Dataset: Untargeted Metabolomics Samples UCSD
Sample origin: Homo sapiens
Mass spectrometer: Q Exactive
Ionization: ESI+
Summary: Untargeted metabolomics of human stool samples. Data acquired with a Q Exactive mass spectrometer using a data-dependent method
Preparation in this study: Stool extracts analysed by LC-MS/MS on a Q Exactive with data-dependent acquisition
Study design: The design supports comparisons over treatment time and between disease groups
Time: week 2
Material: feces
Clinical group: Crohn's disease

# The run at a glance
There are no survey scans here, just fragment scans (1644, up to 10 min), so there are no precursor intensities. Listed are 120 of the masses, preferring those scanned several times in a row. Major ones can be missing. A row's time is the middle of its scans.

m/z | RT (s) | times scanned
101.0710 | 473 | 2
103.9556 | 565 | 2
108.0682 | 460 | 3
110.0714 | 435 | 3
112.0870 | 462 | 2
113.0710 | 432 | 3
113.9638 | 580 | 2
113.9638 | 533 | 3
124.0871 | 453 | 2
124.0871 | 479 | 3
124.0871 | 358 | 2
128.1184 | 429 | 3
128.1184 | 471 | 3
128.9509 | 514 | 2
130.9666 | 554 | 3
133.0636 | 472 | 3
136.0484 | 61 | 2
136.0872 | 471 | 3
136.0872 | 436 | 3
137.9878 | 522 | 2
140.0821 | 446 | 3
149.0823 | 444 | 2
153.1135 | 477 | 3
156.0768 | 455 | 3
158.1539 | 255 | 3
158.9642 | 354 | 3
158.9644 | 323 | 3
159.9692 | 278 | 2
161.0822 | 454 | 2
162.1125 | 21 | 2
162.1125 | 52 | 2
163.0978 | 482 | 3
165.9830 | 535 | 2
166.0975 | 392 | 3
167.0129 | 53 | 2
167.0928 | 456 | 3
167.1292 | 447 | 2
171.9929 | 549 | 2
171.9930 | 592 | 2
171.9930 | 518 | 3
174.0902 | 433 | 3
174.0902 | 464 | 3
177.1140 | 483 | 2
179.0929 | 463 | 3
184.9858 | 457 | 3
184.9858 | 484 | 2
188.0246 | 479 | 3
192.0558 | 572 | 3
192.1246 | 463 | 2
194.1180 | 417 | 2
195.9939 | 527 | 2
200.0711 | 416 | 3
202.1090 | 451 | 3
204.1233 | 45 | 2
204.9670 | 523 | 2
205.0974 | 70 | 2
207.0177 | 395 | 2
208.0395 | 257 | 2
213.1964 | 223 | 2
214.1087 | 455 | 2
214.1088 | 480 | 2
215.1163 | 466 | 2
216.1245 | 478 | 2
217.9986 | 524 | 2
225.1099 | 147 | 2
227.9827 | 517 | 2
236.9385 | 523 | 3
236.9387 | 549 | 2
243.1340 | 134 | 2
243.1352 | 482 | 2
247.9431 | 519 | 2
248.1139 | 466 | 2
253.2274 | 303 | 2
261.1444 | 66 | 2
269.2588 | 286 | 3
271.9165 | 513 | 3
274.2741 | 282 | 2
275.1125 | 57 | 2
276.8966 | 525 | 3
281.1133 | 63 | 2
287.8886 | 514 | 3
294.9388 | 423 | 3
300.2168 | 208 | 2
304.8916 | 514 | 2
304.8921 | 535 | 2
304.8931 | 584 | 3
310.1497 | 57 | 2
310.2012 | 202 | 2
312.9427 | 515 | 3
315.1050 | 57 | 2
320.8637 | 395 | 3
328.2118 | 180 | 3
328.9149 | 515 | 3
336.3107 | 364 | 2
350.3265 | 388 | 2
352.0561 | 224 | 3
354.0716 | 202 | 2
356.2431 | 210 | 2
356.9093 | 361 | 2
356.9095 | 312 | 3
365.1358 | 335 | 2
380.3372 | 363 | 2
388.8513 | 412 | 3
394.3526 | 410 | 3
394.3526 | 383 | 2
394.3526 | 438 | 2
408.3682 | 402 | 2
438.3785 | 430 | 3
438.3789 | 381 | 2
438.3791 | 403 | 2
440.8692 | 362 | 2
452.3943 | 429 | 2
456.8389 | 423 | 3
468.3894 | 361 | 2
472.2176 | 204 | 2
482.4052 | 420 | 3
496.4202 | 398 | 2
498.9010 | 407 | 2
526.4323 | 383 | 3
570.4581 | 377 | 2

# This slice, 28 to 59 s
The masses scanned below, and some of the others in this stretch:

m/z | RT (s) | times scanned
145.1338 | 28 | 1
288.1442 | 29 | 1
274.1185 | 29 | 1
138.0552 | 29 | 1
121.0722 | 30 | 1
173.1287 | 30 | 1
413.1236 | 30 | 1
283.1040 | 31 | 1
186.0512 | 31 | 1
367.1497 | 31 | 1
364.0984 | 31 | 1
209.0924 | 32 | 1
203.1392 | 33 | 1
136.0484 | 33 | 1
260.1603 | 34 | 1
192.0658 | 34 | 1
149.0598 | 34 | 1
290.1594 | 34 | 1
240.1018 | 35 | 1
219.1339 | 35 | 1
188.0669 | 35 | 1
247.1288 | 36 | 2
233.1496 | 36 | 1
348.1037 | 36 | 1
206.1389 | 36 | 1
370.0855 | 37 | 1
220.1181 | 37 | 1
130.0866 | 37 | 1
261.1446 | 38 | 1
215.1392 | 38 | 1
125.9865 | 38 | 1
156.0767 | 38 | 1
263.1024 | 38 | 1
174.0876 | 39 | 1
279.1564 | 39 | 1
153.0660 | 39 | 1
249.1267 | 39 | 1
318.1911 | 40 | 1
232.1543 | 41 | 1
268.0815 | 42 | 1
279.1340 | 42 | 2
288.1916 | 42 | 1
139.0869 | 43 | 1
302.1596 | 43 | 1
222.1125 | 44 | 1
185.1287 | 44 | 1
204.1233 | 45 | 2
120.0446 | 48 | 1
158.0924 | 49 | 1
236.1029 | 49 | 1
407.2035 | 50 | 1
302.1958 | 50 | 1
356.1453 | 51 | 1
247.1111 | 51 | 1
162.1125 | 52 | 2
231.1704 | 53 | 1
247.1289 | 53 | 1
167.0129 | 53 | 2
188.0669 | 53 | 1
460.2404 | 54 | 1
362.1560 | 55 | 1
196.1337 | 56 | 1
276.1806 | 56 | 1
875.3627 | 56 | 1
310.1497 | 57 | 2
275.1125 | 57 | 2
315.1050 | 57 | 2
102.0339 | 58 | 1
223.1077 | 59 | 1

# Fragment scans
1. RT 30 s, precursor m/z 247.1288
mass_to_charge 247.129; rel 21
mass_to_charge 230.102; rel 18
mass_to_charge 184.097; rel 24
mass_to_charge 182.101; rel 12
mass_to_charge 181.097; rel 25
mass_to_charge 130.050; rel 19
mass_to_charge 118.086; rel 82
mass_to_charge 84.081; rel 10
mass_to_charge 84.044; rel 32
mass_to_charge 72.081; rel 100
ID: Level 3: related to the [M+H]+ ion of gamma-Glutamylleucine, CC(C)CC(N=C(O)CCC(N)C(=O)O)C(=O)O, with -CH2 (-14.0157 Da). 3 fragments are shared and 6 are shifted. So [M+H]+ of C10H18N2O5. Reads as one CH2 fewer (demethylated form or lower homolog). The scaffold is a hypothesis.
Assigned peaks: 72.081 C4H10N+; 84.044 C4H6NO+; 118.086 C5H12NO2+; 130.050 C5H8NO3+; 184.097 C9H14NO3+ (loss of CH5NO2); 230.102 C10H16NO5+ (loss of NH3); 247.129 C10H19N2O5+ precursor

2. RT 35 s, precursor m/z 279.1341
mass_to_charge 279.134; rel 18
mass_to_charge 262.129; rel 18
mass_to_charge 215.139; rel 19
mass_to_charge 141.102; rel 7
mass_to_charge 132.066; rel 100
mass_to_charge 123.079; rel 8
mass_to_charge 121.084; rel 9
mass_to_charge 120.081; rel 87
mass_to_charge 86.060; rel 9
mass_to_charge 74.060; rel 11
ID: Likely formula C14H18N2O4 ([M+H]+, ion C14H19N2O4+). Likely class: Carboxylic acids and derivatives.
Assigned peaks: 74.060 C3H8NO+; 86.060 C4H8NO+; 120.081 C8H10N+; 132.066 C5H10NO3+; 141.102 C7H13N2O+; 279.134 C14H19N2O4+ precursor
Structure candidates for C14H18N2O4 [M+H]+, most likely first: NC(Cc1ccccc1)C(=O)N1CC(O)CC1C(=O)O, p=0.39; other, p=0.61

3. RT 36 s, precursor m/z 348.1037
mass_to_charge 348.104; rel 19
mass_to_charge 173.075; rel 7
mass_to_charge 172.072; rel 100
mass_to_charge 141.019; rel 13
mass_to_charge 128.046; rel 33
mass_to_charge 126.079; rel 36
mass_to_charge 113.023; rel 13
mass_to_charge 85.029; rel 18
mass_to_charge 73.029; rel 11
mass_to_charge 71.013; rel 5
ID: Likely Cc1ncc([N+](=O)[O-])n1CCOC1OC(C(=O)O)C(O)C(O)C1O or a close isomer (C12H17N3O9, [M+H]+). Likely class: Organooxygen compounds.
Assigned peaks: 71.013 C3H3O2+; 73.029 C3H5O2+; 85.029 C4H5O2+; 113.023 C5H5O3+; 128.046 C4H6N3O2+; 141.019 C6H5O4+; 172.072 C6H10N3O3+; 348.104 C12H18N3O9+ precursor

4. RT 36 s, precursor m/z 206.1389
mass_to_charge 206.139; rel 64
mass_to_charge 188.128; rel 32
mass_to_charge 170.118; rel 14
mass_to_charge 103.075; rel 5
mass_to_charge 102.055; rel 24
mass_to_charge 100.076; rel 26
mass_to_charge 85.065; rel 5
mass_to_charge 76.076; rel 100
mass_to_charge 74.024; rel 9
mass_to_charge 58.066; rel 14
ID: Level 2: Dexpanthenol | C9H19NO4 | [M+H]+ | CC(C)(CO)C(O)C(=O)NCCCO. Compound class: Fatty Acyls.
Assigned peaks: 58.066 C3H8N+; 74.024 C2H4NO2+; 76.076 C3H10NO+; 85.065 C5H9O+; 102.055 C4H8NO2+; 103.075 C5H11O2+; 170.118 C9H16NO2+ (loss of 2 H2O); 188.128 C9H18NO3+ (loss of H2O); 206.139 C9H20NO4+ precursor

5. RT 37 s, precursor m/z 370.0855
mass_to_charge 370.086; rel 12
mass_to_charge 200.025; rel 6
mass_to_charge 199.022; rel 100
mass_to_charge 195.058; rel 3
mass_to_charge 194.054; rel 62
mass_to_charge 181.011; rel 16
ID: Elutes with scan 3, and together they fit one molecule, C12H17N3O9, as [M+H]+ there and [M+Na]+ here. That would make the ion C12H17N3NaO9+.
Assigned peaks: 181.011 C6H6NaO5+; 194.054 C6H9N3NaO3+; 199.022 C6H8NaO6+; 370.086 C12H17N3NaO9+ precursor
Structure candidates for C12H17N3O9 [M+Na]+, most likely first: Cc1ncc([N+](=O)[O-])n1CCOC1OC(C(=O)O)C(O)C(O)C1O, p=0.48; CCn1c([N+](=O)[O-])cnc1COC1OC(C(=O)O)C(O)C(O)C1O, p=0.04; other, p=0.48

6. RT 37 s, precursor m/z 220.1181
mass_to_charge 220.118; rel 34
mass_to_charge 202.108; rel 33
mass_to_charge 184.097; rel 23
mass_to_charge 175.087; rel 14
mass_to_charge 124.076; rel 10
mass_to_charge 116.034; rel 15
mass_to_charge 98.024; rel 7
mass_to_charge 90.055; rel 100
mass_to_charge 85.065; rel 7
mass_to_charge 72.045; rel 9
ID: [M+H]+ of pantothenic acid (C9H17NO5); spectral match. CC(C)(CO)C(O)C(=O)NCCC(=O)O. Belongs to Organic oxygen compounds / Organooxygen compounds.
Assigned peaks: 72.045 C3H6NO+; 85.065 C5H9O+; 90.055 C3H8NO2+; 98.024 C4H4NO2+; 116.034 C4H6NO3+; 124.076 C7H10NO+; 184.097 C9H14NO3+ (loss of 2 H2O); 202.108 C9H16NO4+ (loss of H2O); 220.118 C9H18NO5+ precursor

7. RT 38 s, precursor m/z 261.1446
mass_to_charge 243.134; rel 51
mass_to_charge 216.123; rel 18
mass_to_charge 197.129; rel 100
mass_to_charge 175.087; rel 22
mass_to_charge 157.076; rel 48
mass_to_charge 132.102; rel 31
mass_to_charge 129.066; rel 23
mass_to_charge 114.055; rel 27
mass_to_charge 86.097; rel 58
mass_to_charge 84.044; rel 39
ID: Likely formula C11H20N2O5 ([M+H]+, ion C11H21N2O5+). Likely class: Carboxylic acids and derivatives.
Assigned peaks: 84.044 C4H6NO+; 86.097 C5H12N+; 114.055 C5H8NO2+; 129.066 C5H9N2O2+; 132.102 C6H14NO2+; 157.076 C10H9N2+; 175.087 C10H11N2O+; 197.129 C10H17N2O2+ (loss of CH2O2 + H2O); 216.123 C10H18NO4+ (loss of CH3NO); 243.134 C11H19N2O4+ (loss of H2O)
Structure candidates for C11H20N2O5 [M+H]+, most likely first: glutamylisoleucine, CCC(C)C(NC(=O)C(N)CCC(=O)O)C(=O)O, p=0.25; Glu-Leu, CC(C)CC(NC(=O)C(N)CCC(=O)O)C(=O)O, p=0.06; other, p=0.69

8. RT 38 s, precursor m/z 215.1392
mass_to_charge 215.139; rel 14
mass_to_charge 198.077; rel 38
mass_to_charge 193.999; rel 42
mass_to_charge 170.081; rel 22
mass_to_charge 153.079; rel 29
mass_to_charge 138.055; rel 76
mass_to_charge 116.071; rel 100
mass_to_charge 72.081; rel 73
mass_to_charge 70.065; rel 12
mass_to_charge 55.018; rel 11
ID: [M+H]+ of C10H18N2O3; a weak lead is Valylproline, CC(C)C(N)C(=O)N1CCCC1C(=O)O or something close to it. Likely class: Carboxylic acids and derivatives.
Assigned peaks: 55.018 C3H3O+; 70.065 C4H8N+; 72.081 C4H10N+; 116.071 C5H10NO2+ (loss of C5H9NO); 138.055 C7H8NO2+; 153.079 C8H11NO2+•; 170.081 C8H12NO3+ (loss of C2H7N); 215.139 C10H19N2O3+ precursor
Structure candidates for C10H18N2O3 [M+H]+, most likely first: Valylproline, CC(C)C(N)C(=O)N1CCCC1C(=O)O, p=0.44; other, p=0.56

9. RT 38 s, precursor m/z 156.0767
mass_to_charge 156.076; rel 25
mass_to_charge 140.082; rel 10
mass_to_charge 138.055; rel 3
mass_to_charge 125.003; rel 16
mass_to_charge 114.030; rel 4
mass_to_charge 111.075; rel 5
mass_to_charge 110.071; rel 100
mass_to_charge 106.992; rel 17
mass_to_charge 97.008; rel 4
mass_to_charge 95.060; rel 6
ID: histidine, NC(Cc1c[nH]cn1)C(=O)O; C6H9N3O2, [M+H]+. No standard was run. Likely class: Carboxylic acids and derivatives.
Assigned peaks: 95.060 C5H7N2+ (loss of CH3NO2); 110.071 C5H8N3+ histidine immonium; 114.030 C3H4N3O2+ (loss of C3H6); 156.076 C6H10N3O2+ precursor
Structure candidates for C6H9N3O2 [M+H]+, most likely first: histidine, NC(Cc1c[nH]cn1)C(=O)O, p=0.93; other, p=0.07

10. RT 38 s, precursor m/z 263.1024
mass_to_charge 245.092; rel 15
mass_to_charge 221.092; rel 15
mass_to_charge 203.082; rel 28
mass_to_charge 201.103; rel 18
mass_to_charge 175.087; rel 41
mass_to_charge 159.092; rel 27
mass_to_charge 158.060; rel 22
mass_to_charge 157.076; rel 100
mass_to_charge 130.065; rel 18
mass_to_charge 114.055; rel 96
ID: Likely formula C13H14N2O4 ([M+H]+, ion C13H15N2O4+).
Assigned peaks: 114.055 C5H8NO2+; 130.065 C9H8N+; 157.076 C10H9N2+; 158.060 C10H8NO+; 159.092 C10H11N2+; 175.087 C10H11N2O+ (loss of C3H4O3); 201.103 C12H13N2O+ (loss of CH2O3); 203.082 C11H11N2O2+ (loss of C2H4O2); 221.092 C11H13N2O3+ (loss of C2H2O); 245.092 C13H13N2O3+ (loss of H2O)
Structure candidates for C13H14N2O4 [M+H]+, most likely first: CC(=O)N1C(C(=O)O)CC2(O)c3ccccc3NC12, p=0.45; O-acetyl tryptophol, CC(=O)OC(=O)C(N)Cc1cn(O)c2ccccc12, p=0.07; 2-acetamido-3-(1-hydroxyindol-3-yl)propanoic acid, CC(=O)NC(Cc1cn(O)c2ccccc12)C(=O)O, p=0.05; other, p=0.43

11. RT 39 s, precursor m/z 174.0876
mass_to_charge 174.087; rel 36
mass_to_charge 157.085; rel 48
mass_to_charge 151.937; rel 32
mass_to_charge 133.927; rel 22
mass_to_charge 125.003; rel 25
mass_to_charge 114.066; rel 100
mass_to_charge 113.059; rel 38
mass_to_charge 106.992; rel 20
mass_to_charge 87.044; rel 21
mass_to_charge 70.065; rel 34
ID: Ion formula probably C6H12N3O3+.
Assigned peaks: 70.065 C4H8N+; 87.044 C4H7O2+ (loss of C2H5N3O); 114.066 C4H8N3O+ (loss of C2H4O2); 174.087 C6H12N3O3+ precursor

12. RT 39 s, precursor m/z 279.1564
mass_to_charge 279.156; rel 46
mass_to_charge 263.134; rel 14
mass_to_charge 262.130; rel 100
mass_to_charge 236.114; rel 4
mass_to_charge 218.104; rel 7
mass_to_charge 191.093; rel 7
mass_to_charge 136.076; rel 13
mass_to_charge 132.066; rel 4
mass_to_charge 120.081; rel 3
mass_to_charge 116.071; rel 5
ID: Tentative formulas, best first: C12H27N2OS2+, score 0.17. Mass differences fit NH3 to 262.130. Low-mass fragments fit 116.071 C5H10NO2+.

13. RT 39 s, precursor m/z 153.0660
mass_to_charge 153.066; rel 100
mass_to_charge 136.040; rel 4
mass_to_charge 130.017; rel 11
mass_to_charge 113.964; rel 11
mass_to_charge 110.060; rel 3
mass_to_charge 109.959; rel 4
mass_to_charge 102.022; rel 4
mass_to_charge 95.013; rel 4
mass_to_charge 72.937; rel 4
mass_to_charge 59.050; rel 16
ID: Ion formula probably C7H9N2O2+.

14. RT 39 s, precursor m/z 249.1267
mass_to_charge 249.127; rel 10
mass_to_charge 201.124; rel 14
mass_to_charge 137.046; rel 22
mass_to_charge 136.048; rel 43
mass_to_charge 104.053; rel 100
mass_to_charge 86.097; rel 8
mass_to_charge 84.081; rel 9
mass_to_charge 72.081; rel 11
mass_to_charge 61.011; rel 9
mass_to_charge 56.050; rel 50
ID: [M+H]+ of C10H20N2O3S; a weak lead is met-val, CSCCC(N)C(=O)NC(C(=O)O)C(C)C or something close to it. Likely class: Carboxylic acids and derivatives.
Assigned peaks: 56.050 C3H6N+; 61.011 C2H5S+; 72.081 C4H10N+; 84.081 C5H10N+; 86.097 C5H12N+; 104.053 C4H10NS+; 201.124 C9H17N2O3+ (loss of CH4S); 249.127 C10H21N2O3S+ precursor

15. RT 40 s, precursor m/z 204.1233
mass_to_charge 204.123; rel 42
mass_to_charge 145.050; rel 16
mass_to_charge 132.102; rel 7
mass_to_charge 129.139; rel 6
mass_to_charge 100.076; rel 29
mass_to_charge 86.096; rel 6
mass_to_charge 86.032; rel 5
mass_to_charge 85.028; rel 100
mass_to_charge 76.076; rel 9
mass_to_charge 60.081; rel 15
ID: Composition C9H18NO4+; not identified further.
Assigned peaks: 60.081 C3H10N+; 76.076 C3H10NO+; 85.028 C4H5O2+; 86.096 C5H12N+; 100.076 C5H10NO+; 132.102 C6H14NO2+ (loss of C3H4O2); 145.050 C6H9O4+ (loss of C3H9N); 204.123 C9H18NO4+ precursor

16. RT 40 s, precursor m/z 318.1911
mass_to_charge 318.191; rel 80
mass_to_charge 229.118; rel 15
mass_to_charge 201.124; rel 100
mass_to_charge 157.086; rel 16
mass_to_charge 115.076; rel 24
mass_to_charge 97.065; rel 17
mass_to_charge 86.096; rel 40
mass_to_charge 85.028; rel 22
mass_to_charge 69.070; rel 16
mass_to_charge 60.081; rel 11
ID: Likely formula C15H27NO6 ([M+H]+, ion C15H28NO6+). This scan alone may not settle the call.
Assigned peaks: 60.081 C3H10N+; 69.070 C5H9+; 85.028 C4H5O2+; 86.096 C5H12N+; 97.065 C6H9O+; 115.076 C6H11O2+; 157.086 C8H13O3+; 318.191 C15H28NO6+ precursor

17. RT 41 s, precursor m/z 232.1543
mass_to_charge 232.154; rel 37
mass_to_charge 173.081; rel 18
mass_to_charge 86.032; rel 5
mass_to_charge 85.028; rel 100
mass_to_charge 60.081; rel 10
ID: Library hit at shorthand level: CAR 4:0 | C11H21NO4 | [M+H]+. Belongs to acylcarnitine.
Assigned peaks: 60.081 C3H10N+; 85.028 C4H5O2+; 173.081 C8H13O4+ (loss of C3H9N); 232.154 C11H22NO4+ precursor

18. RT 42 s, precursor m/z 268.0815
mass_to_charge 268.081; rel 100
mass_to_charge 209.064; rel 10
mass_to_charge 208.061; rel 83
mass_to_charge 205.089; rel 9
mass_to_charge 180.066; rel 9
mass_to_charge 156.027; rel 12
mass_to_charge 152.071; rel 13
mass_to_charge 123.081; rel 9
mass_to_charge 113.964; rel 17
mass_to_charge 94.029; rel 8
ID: Ion formula probably C12H14NO6+.
Assigned peaks: 94.029 C5H4NO+; 123.081 C8H11O+; 152.071 C8H10NO2+; 180.066 C9H10NO3+ (loss of C3H4O3); 208.061 C10H10NO4+ (loss of C2H4O2); 268.081 C12H14NO6+ precursor
Structure candidates for C12H13NO6 [M+H]+, most likely first: O=C(O)CCc1cc(O)c2n(c1=O)C(C(=O)O)CC2, p=0.13; COc1cc(OC)c2c(c1NC(C)=O)C(=O)OC2O, p=0.05; other, p=0.82

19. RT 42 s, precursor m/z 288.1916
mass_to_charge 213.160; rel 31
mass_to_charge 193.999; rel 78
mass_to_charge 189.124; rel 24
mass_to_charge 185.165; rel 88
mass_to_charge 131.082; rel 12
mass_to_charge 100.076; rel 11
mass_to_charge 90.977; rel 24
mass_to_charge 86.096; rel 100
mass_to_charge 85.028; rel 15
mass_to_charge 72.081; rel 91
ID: Likely formula C13H25N3O4 ([M+H]+, ion C13H26N3O4+). Likely class: Polypeptides.
Assigned peaks: 72.081 C4H10N+; 85.028 C4H5O2+; 86.096 C5H12N+; 100.076 C5H10NO+; 131.082 C5H11N2O2+; 185.165 C10H21N2O+; 189.124 C8H17N2O3+ (loss of C5H9NO); 213.160 C11H21N2O2+ (loss of C2H5NO2)
Structure candidates for C13H25N3O4 [M+H]+, most likely first: Ile-Val-Gly, CCC(C)C(N)C(=O)NC(C(=O)NCC(=O)O)C(C)C, p=0.43; Val-Ile-Gly, CCC(C)C(NC(=O)C(N)C(C)C)C(=O)NCC(=O)O, p=0.04; other, p=0.53

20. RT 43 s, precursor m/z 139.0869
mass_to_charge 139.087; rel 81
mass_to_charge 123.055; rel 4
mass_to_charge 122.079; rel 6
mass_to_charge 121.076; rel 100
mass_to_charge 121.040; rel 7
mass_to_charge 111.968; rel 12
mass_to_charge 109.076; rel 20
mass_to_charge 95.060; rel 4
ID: Likely formula C7H10N2O ([M+H]+, ion C7H11N2O+).
Assigned peaks: 109.076 C6H9N2+ (loss of CH2O); 121.076 C7H9N2+ (loss of H2O); 123.055 C6H7N2O+ (loss of CH4); 139.087 C7H11N2O+ precursor
Structure candidates for C7H10N2O [M+H]+, most likely first: 3-(2-methyl-1H-imidazol-5-yl)prop-2-en-1-ol, Cc1ncc(C=CCO)[nH]1, p=0.08; 3-(5-methyl-1H-imidazol-4-yl)prop-2-en-1-ol, Cc1[nH]cnc1C=CCO, p=0.07; other, p=0.85

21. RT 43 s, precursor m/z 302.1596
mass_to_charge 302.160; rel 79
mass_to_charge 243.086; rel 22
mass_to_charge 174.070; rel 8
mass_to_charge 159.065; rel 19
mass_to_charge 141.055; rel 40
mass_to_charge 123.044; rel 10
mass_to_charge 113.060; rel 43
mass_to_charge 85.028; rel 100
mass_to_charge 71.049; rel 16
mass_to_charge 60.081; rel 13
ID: CAR 7:2;O2, C14H23NO6, [M+H]+; acylcarnitine by its class-specific fragments.
Assigned peaks: 60.081 C3H10N+; 71.049 C4H7O+; 85.028 C4H5O2+; 113.060 C6H9O2+; 123.044 C7H7O2+; 141.055 C7H9O3+; 159.065 C7H11O4+; 243.086 C11H15O6+ (loss of C3H9N); 302.160 C14H24NO6+ precursor

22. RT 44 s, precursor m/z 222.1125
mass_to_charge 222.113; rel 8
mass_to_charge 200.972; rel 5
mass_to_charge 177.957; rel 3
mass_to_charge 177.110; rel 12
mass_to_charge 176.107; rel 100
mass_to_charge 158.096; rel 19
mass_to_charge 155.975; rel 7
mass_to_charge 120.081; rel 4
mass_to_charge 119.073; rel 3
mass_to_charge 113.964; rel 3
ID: Likely formula C12H15NO3 ([M+H]+, ion C12H16NO3+).
Assigned peaks: 158.096 C11H12N+ (loss of CH2O2 + H2O); 176.107 C11H14NO+ (loss of CH2O2); 222.113 C12H16NO3+ precursor
Structure candidates for C12H15NO3 [M+H]+, most likely first: 2-(2-oxopropylamino)-3-phenylpropanoic acid, CC(=O)CNC(Cc1ccccc1)C(=O)O, p=0.15; other, p=0.85

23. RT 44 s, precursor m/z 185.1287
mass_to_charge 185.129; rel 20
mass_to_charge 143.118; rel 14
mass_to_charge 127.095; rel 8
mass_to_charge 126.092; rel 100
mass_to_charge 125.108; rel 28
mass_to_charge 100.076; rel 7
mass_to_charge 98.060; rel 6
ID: Composition C9H17N2O2+; not identified further.
Assigned peaks: 98.060 C5H8NO+ (loss of C4H9NO); 100.076 C5H10NO+ (loss of C4H7NO); 125.108 C7H13N2+ (loss of C2H4O2); 126.092 C7H12NO+ (loss of C2H5NO); 143.118 C7H15N2O+ (loss of C2H2O); 185.129 C9H17N2O2+ precursor

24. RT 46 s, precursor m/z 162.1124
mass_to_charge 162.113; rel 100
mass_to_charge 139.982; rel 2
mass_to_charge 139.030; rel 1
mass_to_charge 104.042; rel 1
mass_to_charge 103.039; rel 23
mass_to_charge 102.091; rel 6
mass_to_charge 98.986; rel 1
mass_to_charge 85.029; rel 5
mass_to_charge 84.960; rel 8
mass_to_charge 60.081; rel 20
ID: Composition C7H16NO3+; not identified further. Likely class: Organonitrogen compounds.
Assigned peaks: 60.081 C3H10N+; 85.029 C4H5O2+; 102.091 C5H12NO+ (loss of C2H4O2); 103.039 C4H7O3+ (loss of C3H9N); 162.113 C7H16NO3+ precursor

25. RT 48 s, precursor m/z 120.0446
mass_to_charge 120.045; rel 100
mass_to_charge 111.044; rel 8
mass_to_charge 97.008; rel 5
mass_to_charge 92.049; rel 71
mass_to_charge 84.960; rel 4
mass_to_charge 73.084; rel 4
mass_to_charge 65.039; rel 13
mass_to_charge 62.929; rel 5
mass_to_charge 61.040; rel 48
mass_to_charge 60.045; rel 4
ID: [M+H-H2O]+ of C7H7NO2, probably 2-Aminobenzoic acid, Nc1ccccc1C(=O)O.
Assigned peaks: 65.039 C5H5+ (loss of C2HNO); 92.049 C6H6N+ (loss of CO); 120.045 C7H6NO+ precursor
Structure candidates for C7H7NO2 [M+H-H2O]+, most likely first: 2-Aminobenzoic acid, Nc1ccccc1C(=O)O, p=0.77; other, p=0.23

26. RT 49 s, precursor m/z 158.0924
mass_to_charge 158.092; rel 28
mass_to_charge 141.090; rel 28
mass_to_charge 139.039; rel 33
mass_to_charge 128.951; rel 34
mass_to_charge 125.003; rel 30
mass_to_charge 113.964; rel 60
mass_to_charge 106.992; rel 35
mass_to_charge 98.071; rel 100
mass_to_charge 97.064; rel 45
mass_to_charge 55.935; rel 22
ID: Likely formula C6H11N3O2 ([M+H]+, ion C6H12N3O2+). Much of the strong signal is not assigned to this ion.

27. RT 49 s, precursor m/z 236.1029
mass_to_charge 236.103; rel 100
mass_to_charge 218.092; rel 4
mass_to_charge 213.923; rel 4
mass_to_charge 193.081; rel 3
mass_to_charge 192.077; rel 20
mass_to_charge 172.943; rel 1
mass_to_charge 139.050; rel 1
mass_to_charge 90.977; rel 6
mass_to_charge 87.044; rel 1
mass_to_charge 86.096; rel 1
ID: Ion formula probably C11H14N3O3+. Another ion of the same compound would help confirm this.
Assigned peaks: 87.044 C4H7O2+; 139.050 C6H7N2O2+ (loss of C5H7NO); 192.077 C9H10N3O2+ (loss of C2H4O); 218.092 C11H12N3O2+ (loss of H2O); 236.103 C11H14N3O3+ precursor

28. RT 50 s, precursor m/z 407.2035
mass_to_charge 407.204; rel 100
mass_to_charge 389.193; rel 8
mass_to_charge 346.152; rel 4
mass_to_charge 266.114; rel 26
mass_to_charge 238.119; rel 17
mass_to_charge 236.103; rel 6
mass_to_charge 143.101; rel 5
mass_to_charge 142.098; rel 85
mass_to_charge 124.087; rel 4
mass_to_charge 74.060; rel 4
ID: Tentative formulas, best first: C18H27N6O5+, score 0.56. The first would be C18H26N6O5 as [M+H]+. Under C18H27N6O5+: peaks explained: 389.193 C18H25N6O4+, 346.152 C16H20N5O4+, 266.114 C12H16N3O4+, 238.119 C11H16N3O3+, 236.103 C11H14N3O3+, 142.098 C6H12N3O+, 124.087 C6H10N3+, 74.060 C3H8NO+.

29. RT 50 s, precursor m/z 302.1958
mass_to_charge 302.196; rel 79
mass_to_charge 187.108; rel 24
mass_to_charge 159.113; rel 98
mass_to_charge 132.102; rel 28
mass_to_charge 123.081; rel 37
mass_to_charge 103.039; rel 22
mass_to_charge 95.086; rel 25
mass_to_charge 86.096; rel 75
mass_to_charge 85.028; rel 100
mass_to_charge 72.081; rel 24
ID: [M+H]+ of CAR 8:1;O, C15H27NO5 (rule-based lipid annotation).
Assigned peaks: 72.081 C4H10N+; 85.028 C4H5O2+; 86.096 C5H12N+; 95.086 C7H11+; 103.039 C4H7O3+; 123.081 C8H11O+; 132.102 C6H14NO2+; 302.196 C15H28NO5+ precursor

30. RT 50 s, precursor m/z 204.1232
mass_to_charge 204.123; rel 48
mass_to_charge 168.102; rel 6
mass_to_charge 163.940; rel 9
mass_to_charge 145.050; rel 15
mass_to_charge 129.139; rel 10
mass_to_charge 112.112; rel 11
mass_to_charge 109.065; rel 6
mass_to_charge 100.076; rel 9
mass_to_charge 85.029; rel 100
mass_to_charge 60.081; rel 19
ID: Composition C9H18NO4+; not identified further.
Assigned peaks: 60.081 C3H10N+; 85.029 C4H5O2+; 100.076 C5H10NO+; 109.065 C7H9O+; 112.112 C7H14N+ (loss of C2H4O4); 145.050 C6H9O4+ (loss of C3H9N); 168.102 C9H14NO2+ (loss of 2 H2O); 204.123 C9H18NO4+ precursor

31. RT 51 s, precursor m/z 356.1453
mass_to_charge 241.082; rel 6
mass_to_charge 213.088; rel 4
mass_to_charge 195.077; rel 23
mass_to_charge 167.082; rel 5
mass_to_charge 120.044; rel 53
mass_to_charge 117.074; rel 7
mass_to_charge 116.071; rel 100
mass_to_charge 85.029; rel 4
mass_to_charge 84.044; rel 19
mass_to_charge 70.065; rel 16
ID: Composition C15H22N3O7+; not identified further.
Assigned peaks: 70.065 C4H8N+; 84.044 C4H6NO+; 85.029 C4H5O2+; 116.071 C5H10NO2+; 120.044 C7H6NO+; 167.082 C8H11N2O2+; 195.077 C9H11N2O3+; 213.088 C9H13N2O4+; 241.082 C10H13N2O5+
Structure candidates, most likely first: Glu-Glu-Pro, NC(CCC(=O)O)C(=O)NC(CCC(=O)O)C(=O)N1CCCC1C(=O)O as [M+H-H2O]+, p=0.18; O=C(O)CCC(NC(=O)C1CCC(=O)N1)C(=O)N1CCCC1C(=O)O as [M+H]+ (in silico), p=0.13; other, p=0.69

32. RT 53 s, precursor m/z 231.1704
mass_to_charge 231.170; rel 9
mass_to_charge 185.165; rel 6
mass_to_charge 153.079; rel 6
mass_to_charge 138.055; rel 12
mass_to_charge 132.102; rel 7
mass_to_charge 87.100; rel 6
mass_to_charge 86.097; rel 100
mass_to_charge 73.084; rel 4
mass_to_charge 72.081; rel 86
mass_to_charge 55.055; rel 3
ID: Tentative: ValylIsoleucine (C11H22N2O3, [M+H]+), CCC(C)C(NC(=O)C(N)C(C)C)C(=O)O, or a close isomer. The isomer Leucylvaline (CC(C)CC(N)C(=O)NC(C(=O)O)C(C)C) fits about as well. (Organic acids and derivatives > Carboxylic acids and derivatives).
Assigned peaks: 55.055 C4H7+; 72.081 C4H10N+; 86.097 C5H12N+; 132.102 C6H14NO2+ (loss of C5H9NO); 185.165 C10H21N2O+ (loss of CH2O2); 231.170 C11H23N2O3+ precursor

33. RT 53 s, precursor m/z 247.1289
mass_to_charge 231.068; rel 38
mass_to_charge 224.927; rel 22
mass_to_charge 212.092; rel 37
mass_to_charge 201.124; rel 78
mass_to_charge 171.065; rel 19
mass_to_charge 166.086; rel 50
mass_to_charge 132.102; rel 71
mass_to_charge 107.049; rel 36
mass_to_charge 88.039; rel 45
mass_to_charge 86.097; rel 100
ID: Likely formula C10H18N2O5 ([M+H]+, ion C10H19N2O5+). Likely class: Carboxylic acids and derivatives.
Assigned peaks: 86.097 C5H12N+; 88.039 C3H6NO2+; 107.049 C7H7O+; 132.102 C6H14NO2+; 166.086 C9H12NO2+; 171.065 C8H11O4+ (loss of C2H8N2O); 201.124 C9H17N2O3+ (loss of CH2O2); 212.092 C10H14NO4+ (loss of H2O + NH3)
Structure candidates for C10H18N2O5 [M+H]+, most likely first: Asp-Ile, CCC(C)C(NC(=O)C(N)CC(=O)O)C(=O)O, p=0.09; aspartylleucine, CC(C)CC(NC(=O)C(N)CC(=O)O)C(=O)O, p=0.04; other, p=0.87

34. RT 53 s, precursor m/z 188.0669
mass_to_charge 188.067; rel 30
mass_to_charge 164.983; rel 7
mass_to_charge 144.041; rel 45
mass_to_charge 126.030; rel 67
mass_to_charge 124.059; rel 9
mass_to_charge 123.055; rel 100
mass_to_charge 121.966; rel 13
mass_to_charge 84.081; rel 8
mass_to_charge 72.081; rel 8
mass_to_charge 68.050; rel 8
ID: Composition C6H10N3O4+; not identified further.

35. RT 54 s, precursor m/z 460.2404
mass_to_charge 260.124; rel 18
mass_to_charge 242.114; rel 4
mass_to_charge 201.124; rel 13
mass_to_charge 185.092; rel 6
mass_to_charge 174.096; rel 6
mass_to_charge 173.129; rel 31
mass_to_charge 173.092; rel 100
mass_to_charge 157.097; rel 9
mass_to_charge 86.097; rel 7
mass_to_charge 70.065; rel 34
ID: Likely formula C19H33N5O8 ([M+H]+, ion C19H34N5O8+). Likely class: Polypeptides.
Assigned peaks: 70.065 C4H8N+; 86.097 C5H12N+; 157.097 C7H13N2O2+; 173.092 C7H13N2O3+; 173.129 C8H17N2O2+; 185.092 C8H13N2O3+; 201.124 C9H17N2O3+; 242.114 C10H16N3O4+; 260.124 C10H18N3O5+

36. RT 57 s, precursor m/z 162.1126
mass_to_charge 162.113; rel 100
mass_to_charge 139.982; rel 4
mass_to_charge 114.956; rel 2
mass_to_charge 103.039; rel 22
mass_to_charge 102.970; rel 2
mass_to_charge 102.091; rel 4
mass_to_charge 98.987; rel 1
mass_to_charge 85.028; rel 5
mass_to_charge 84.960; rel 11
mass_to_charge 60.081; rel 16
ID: Composition C7H16NO3+; not identified further. Likely class: Organonitrogen compounds.
Assigned peaks: 60.081 C3H10N+; 85.028 C4H5O2+; 102.091 C5H12NO+ (loss of C2H4O2); 103.039 C4H7O3+ (loss of C3H9N); 162.113 C7H16NO3+ precursor

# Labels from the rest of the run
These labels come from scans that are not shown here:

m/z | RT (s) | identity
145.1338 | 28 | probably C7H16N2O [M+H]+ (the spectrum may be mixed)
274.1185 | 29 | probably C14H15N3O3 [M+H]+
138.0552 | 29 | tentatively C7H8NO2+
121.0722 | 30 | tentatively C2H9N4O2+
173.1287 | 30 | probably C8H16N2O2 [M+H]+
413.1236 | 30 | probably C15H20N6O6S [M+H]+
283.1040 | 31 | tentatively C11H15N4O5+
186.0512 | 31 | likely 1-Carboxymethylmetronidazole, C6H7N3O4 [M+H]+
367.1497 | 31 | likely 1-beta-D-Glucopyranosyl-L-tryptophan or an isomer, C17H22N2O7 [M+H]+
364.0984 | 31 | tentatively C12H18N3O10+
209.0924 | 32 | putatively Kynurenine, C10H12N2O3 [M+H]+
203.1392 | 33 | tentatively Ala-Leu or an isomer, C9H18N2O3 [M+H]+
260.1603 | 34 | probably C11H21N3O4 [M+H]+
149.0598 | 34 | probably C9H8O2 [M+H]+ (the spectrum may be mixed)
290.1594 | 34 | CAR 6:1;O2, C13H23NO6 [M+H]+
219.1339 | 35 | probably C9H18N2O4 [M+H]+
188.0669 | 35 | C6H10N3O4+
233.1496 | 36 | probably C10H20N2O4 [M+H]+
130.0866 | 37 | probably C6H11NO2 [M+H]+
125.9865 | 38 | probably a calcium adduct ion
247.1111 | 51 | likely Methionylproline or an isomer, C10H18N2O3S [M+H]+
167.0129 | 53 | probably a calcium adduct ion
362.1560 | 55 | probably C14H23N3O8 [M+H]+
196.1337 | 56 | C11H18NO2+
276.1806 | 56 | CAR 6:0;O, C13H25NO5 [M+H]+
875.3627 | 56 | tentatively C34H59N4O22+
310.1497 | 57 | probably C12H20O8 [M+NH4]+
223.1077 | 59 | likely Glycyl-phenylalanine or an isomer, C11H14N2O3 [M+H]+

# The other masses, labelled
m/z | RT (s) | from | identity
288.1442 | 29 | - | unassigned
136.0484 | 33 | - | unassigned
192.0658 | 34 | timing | probably [M+H-NH3]+ of the molecule that gives 209.0924 (putatively Kynurenine)
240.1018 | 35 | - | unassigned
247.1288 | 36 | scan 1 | probably C10H18N2O5 [M+H]+
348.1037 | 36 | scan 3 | likely Cc1ncc([N+](=O)[O-])n1CCOC1OC(C(=O)O)C(O)C(O)C1O or an isomer, C12H17N3O9 [M+H]+
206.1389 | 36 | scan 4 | putatively Dexpanthenol, C9H19NO4 [M+H]+
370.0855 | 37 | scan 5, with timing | probably [M+Na]+ of the molecule that gives 348.1037 (C12H17N3O9)
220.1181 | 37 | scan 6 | putatively pantothenic acid, C9H17NO5 [M+H]+
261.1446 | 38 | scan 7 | probably C11H20N2O5 [M+H]+
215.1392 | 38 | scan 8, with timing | tentatively Valylproline or an isomer, C10H18N2O3 [M+H]+, though it may just be [M+H-H2O]+ of the molecule that gives 233.1496 (C10H20N2O4)
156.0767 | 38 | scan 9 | histidine, C6H9N3O2 [M+H]+
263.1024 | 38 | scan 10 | probably C13H14N2O4 [M+H]+
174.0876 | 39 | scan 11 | tentatively C6H12N3O3+
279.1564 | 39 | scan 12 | unassigned
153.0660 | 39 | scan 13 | tentatively C7H9N2O2+
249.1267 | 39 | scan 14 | tentatively met-val or an isomer, C10H20N2O3S [M+H]+
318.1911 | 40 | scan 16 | probably C15H27NO6 [M+H]+
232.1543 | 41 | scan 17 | putatively CAR 4:0, C11H21NO4 [M+H]+
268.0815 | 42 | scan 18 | tentatively C12H14NO6+
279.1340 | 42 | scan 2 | probably C14H18N2O4 [M+H]+
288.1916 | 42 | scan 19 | probably C13H25N3O4 [M+H]+
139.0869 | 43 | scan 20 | probably C7H10N2O [M+H]+
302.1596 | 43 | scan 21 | CAR 7:2;O2, C14H23NO6 [M+H]+
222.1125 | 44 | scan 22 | probably C12H15NO3 [M+H]+
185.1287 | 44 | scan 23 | C9H17N2O2+
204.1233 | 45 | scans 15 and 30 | C9H18NO4+
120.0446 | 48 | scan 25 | likely 2-Aminobenzoic acid, C7H7NO2 [M+H-H2O]+
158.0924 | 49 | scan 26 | probably C6H11N3O2 [M+H]+ (the spectrum may be mixed)
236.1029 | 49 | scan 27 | tentatively C11H14N3O3+
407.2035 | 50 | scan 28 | unassigned
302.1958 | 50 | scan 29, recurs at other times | CAR 8:1;O, C15H27NO5 [M+H]+ (perhaps background, or a peak's tail)
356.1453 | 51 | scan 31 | C15H22N3O7+
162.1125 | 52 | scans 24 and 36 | C7H16NO3+
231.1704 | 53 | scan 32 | tentatively ValylIsoleucine or an isomer, C11H22N2O3 [M+H]+
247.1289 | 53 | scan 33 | probably C10H18N2O5 [M+H]+
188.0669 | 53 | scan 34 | probably C6H10N3O4+
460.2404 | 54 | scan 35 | probably C19H33N5O8 [M+H]+
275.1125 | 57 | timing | probably [M+H-H2O]+ of the molecule that gives 310.1497 (C12H20O8)
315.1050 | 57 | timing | probably [M+Na]+ of the molecule that gives 310.1497 (C12H20O8)
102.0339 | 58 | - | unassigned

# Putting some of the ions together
- At 32 s, 2 masses probably come from one molecule, putatively Kynurenine (C10H12N2O3): 209.0924 [M+H]+ and 192.0658 [M+H-NH3]+.
- At 36 s, 2 masses probably come from one molecule, likely Cc1ncc([N+](=O)[O-])n1CCOC1OC(C(=O)O)C(O)C(O)C1O or an isomer (C12H17N3O9): 348.1037 [M+H]+ and 370.0855 [M+Na]+.
- At 57 s, 3 masses probably come from one molecule, C12H20O8: 310.1497 [M+NH4]+, 315.1050 [M+Na]+ and 275.1125 [M+H-H2O]+.